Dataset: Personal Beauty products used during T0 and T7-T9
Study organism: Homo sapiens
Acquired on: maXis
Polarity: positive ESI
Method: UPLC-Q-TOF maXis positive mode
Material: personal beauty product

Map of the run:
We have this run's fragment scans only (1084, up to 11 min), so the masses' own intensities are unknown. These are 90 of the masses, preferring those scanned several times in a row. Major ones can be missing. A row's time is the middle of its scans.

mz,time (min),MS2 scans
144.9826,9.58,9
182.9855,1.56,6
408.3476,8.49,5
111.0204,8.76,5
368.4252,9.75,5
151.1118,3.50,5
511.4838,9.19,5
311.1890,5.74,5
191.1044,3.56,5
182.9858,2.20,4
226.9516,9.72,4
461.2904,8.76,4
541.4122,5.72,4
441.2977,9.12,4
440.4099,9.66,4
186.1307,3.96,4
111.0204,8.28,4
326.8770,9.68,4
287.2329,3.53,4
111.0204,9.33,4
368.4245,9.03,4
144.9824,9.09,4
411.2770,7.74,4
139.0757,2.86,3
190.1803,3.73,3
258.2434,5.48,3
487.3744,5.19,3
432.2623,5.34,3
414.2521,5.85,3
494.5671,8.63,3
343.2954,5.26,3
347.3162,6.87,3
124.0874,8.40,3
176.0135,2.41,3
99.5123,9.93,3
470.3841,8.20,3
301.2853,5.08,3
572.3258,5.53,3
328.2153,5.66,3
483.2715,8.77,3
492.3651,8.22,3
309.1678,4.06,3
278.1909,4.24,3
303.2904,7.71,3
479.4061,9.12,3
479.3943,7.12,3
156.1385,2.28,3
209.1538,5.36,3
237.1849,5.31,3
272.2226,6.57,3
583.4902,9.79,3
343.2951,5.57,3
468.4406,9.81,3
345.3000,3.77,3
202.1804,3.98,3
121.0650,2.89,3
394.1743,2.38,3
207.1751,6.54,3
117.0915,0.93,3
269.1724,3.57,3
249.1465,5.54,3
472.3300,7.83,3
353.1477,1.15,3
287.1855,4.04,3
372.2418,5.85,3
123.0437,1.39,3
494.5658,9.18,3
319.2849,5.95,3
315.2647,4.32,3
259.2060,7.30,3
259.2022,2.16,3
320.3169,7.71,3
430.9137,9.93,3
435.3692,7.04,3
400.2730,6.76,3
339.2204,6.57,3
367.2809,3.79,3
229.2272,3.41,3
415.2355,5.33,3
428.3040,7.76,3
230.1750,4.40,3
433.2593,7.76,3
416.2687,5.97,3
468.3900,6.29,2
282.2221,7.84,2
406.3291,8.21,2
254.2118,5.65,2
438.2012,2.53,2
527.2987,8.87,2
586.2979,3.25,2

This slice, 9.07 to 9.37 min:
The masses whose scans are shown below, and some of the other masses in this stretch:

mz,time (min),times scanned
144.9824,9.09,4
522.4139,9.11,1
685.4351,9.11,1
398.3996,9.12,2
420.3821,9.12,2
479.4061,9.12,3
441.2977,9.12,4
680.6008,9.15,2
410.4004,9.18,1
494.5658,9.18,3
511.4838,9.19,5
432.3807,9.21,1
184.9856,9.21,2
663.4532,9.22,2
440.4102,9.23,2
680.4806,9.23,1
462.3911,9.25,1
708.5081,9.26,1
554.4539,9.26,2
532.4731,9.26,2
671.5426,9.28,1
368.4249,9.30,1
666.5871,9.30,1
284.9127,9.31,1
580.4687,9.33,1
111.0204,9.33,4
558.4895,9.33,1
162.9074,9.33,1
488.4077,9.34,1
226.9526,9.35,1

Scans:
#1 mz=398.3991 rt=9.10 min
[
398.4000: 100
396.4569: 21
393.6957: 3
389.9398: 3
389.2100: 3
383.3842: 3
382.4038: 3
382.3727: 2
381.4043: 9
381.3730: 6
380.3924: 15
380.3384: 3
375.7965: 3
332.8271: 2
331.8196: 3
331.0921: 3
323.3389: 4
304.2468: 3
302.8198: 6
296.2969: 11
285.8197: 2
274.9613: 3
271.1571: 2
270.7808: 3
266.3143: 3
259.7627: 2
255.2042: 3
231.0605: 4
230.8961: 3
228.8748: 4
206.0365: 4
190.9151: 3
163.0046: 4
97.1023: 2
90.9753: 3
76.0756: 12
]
Ion formula probably C25H52NO2+.

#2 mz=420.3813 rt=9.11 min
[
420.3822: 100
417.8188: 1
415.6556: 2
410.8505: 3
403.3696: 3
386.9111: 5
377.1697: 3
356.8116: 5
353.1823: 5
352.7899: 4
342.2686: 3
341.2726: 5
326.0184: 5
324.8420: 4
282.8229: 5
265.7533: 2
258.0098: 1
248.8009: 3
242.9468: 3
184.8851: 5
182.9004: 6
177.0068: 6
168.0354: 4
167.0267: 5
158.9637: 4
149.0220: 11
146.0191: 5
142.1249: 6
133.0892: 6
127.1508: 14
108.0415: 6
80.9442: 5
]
Ion formula probably C25H51NNaO2+. Another ion of the same compound would help confirm this.

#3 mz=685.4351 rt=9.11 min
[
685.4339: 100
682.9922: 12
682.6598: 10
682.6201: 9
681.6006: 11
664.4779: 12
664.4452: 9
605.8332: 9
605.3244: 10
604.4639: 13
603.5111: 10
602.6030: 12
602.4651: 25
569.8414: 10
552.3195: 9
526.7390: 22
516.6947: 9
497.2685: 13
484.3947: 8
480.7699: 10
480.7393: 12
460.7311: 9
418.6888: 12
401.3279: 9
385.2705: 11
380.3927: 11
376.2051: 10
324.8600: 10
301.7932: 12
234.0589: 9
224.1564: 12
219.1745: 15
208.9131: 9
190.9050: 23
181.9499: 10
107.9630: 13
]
Ion formula probably C42H63NaO4P+. Another ion of the same compound would help confirm this.

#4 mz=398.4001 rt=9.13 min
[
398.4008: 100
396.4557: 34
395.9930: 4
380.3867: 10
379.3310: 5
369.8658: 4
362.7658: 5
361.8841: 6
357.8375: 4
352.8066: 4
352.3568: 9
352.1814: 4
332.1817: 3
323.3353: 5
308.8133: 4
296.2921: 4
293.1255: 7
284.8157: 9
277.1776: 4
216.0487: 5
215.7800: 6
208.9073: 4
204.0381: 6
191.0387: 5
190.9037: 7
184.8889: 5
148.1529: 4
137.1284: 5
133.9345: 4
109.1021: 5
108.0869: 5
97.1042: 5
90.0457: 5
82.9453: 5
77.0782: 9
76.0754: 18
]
Ion formula probably C25H52NO2+. A better scan would help confirm this.

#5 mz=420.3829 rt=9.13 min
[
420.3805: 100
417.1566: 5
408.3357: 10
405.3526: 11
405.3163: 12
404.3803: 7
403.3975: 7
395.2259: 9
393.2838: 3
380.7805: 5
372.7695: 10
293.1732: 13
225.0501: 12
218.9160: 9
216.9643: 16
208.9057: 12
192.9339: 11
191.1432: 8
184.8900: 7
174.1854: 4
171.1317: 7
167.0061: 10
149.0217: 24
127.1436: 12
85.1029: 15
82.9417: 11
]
Ion formula probably C25H51NNaO2+. Another ion of the same compound would help confirm this. Some main peaks are unassigned, so the spectrum may be mixed.

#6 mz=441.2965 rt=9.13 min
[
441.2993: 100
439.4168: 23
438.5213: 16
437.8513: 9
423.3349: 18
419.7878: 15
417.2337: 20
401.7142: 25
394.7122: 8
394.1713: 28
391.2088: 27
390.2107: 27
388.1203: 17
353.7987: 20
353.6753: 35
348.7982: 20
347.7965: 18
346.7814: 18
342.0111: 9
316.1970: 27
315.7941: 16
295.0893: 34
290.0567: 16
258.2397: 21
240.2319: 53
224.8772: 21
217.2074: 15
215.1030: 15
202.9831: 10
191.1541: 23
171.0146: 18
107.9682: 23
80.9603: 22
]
Ion formula probably C26H42NaO4+. Another ion of the same compound would help confirm this. Some main peaks are unassigned, so the spectrum may be mixed.

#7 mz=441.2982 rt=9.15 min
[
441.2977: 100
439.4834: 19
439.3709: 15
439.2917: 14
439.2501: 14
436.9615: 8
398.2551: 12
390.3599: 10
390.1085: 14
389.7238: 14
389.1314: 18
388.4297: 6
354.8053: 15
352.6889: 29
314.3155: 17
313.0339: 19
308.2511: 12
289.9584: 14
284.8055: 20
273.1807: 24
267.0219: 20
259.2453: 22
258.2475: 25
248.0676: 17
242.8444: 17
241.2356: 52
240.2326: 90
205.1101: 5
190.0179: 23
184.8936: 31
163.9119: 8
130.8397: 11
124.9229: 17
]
Ion formula C26H42NaO4+; adduct and structure open. Another ion of the same compound would help confirm this. Some main peaks are unassigned, so the spectrum may be mixed.

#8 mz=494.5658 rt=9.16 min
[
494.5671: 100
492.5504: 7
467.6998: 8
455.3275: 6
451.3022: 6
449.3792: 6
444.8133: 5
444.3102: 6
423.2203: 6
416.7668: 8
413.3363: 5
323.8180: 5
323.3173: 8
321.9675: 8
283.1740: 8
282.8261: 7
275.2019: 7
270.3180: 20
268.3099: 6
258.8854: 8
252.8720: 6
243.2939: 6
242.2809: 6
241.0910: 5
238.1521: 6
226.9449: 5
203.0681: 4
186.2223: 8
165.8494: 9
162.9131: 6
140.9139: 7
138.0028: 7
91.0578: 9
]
Ion formula probably C34H72N+.

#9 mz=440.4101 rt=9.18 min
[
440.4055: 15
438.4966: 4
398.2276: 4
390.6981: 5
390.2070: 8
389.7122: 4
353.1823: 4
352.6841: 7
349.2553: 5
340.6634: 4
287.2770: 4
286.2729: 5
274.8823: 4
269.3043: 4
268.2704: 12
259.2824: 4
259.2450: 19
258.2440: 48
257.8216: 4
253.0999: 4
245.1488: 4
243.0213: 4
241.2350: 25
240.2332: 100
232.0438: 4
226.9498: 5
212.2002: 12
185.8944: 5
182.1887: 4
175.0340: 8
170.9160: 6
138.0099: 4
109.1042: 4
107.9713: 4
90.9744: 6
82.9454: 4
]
Ion formula probably C27H54NO3+. Class: Fatty Acyls.
Peak assignments:
- 182.1887: C12H24N+
- 212.2002: C13H26NO+
- 240.2332: C15H30NO+
- 258.2440: C15H32NO2+ (C12H22O lost)
- 286.2729: C17H36NO2+ (C10H18O lost)
- 440.4055: C27H54NO3+ (precursor)

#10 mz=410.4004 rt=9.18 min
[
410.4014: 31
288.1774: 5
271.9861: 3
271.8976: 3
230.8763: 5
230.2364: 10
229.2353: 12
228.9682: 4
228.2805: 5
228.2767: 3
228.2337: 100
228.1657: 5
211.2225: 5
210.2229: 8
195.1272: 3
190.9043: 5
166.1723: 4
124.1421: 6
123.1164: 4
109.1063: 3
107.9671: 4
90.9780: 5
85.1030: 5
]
Formula candidates: C26H52NO2+ 0.30.

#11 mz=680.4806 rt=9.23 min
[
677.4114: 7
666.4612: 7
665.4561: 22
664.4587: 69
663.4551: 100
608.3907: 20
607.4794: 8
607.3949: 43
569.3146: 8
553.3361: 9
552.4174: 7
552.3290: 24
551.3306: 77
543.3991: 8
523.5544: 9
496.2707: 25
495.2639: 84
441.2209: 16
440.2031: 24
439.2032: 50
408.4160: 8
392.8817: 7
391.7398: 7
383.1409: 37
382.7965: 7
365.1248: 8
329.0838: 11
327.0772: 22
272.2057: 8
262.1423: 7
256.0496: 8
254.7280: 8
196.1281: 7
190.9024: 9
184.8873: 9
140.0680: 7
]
Ion formula C42H67NO4P+; adduct and structure open. Class: Organic phosphoric acids and derivatives.
Peak assignments:
- 383.1409: C22H24O4P+
- 408.4160: C27H54NO+
- 439.2032: C26H32O4P+
- 441.2209: C26H34O4P+
- 495.2639: C30H40O4P+ (C12H27N lost)
- 551.3306: C34H48O4P+ (C8H19N lost)
- 607.3949: C38H56O4P+ (C4H11N lost)
- 608.3907: C37H55NO4P+ (C5H12 lost)
- 663.4551: C42H64O4P+ (NH3 lost)

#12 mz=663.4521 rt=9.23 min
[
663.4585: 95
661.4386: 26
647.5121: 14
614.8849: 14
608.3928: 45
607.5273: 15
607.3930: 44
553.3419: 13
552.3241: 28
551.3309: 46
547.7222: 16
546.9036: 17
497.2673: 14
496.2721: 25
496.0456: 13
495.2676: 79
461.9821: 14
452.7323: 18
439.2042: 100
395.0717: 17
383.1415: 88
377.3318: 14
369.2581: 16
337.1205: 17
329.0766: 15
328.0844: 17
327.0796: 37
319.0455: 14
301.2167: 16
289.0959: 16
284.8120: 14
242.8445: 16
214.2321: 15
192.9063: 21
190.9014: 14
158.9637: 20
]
Likely Tris(2,4-di-tert-butylphenyl)phosphate, CC(C)(C)c1ccc(OP(=O)(Oc2ccc(C(C)(C)C)cc2C(C)(C)C)Oc2ccc(C(C)(C)C)cc2C(C)(C)C)c(C(C)(C)C)c1 or a close isomer (C42H63O4P, [M+H]+).

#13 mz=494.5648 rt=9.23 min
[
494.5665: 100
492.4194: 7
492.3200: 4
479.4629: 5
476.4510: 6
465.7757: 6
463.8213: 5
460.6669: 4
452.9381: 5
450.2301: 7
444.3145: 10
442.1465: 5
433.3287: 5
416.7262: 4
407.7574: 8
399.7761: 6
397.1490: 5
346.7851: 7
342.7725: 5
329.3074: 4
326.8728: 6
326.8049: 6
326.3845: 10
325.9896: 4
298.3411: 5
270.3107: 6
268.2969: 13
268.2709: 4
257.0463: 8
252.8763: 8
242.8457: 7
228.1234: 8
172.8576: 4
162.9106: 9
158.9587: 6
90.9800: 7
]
Ion formula probably C34H72N+. A better scan would help confirm this.

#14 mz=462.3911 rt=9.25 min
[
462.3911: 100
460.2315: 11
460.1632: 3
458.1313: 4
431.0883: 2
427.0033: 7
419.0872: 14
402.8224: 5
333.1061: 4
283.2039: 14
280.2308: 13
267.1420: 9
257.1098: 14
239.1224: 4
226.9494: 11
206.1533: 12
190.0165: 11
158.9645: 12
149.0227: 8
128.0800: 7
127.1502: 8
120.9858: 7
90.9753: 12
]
Ion formula probably C27H53NNaO3+. Another ion of the same compound would help confirm this.

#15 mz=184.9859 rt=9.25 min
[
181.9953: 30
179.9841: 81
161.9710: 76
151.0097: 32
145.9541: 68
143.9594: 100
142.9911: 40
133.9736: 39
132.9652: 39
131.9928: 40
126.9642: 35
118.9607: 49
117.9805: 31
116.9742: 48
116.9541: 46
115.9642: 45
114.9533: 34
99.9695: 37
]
Likely inorganic or metal-containing ion. A better scan would help confirm this.

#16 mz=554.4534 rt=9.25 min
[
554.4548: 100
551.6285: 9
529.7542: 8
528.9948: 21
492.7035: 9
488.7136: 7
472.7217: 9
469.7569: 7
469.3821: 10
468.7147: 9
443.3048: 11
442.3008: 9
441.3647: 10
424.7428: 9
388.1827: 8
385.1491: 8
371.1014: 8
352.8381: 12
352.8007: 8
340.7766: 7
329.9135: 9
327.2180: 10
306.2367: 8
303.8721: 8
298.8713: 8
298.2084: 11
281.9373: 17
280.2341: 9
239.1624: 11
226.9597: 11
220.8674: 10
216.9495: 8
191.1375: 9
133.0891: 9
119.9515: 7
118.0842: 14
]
Ion formula probably C34H61NNaO3+. Another ion of the same compound would help confirm this.

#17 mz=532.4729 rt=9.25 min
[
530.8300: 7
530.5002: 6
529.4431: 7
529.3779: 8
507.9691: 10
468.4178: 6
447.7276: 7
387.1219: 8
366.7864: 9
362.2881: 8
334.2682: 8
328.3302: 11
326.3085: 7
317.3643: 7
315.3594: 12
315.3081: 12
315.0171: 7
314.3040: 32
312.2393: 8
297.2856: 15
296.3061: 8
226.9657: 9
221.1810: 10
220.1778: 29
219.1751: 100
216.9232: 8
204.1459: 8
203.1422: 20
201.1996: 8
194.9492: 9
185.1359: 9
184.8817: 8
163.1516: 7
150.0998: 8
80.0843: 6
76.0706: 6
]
Ion formula probably C34H62NO3+.
Peak assignments:
- 203.1422: C14H19O+
- 219.1751: C15H23O+
- 314.3040: C19H40NO2+
- 468.4178: C32H54NO+

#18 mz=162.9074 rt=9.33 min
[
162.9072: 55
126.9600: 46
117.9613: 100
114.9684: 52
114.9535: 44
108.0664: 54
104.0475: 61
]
Likely inorganic or metal-containing ion. A better scan would help confirm this.

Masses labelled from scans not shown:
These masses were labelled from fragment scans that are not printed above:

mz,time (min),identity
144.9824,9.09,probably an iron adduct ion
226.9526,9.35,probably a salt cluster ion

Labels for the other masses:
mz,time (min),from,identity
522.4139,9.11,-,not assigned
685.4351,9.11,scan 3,tentatively C42H63NaO4P+
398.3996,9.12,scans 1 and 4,tentatively C25H52NO2+
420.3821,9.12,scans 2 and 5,tentatively C25H51NNaO2+
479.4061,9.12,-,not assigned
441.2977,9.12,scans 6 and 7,tentatively C26H42NaO4+ (the spectrum may be mixed)
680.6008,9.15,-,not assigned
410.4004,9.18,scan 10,not assigned
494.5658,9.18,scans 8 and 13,tentatively C34H72N+
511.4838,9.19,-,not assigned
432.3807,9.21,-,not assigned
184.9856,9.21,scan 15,probably an inorganic or metal-containing ion
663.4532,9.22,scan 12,"likely Tris(2,4-di-tert-butylphenyl)phosphate or an isomer, C42H63O4P [M+H]+, usually a lab contaminant"
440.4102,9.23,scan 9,tentatively C27H54NO3+
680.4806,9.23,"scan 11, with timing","probably [M+NH4]+ of the molecule that gives 663.4532 (likely Tris(2,4-di-tert-butylphenyl)phosphate or an isomer), usually a lab contaminant"
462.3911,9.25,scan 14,tentatively C27H53NNaO3+
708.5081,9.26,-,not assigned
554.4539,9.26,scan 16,tentatively C34H61NNaO3+
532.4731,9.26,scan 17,tentatively C34H62NO3+
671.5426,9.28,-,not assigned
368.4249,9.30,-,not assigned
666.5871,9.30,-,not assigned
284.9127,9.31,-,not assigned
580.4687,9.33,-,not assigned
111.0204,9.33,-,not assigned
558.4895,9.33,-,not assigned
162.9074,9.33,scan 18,probably an inorganic or metal-containing ion
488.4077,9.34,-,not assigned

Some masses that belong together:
- At 9.22 min, 2 masses probably come from one molecule, likely Tris(2,4-di-tert-butylphenyl)phosphate or an isomer (C42H63O4P), usually a lab contaminant: 663.4532 [M+H]+ and 680.4806 [M+NH4]+.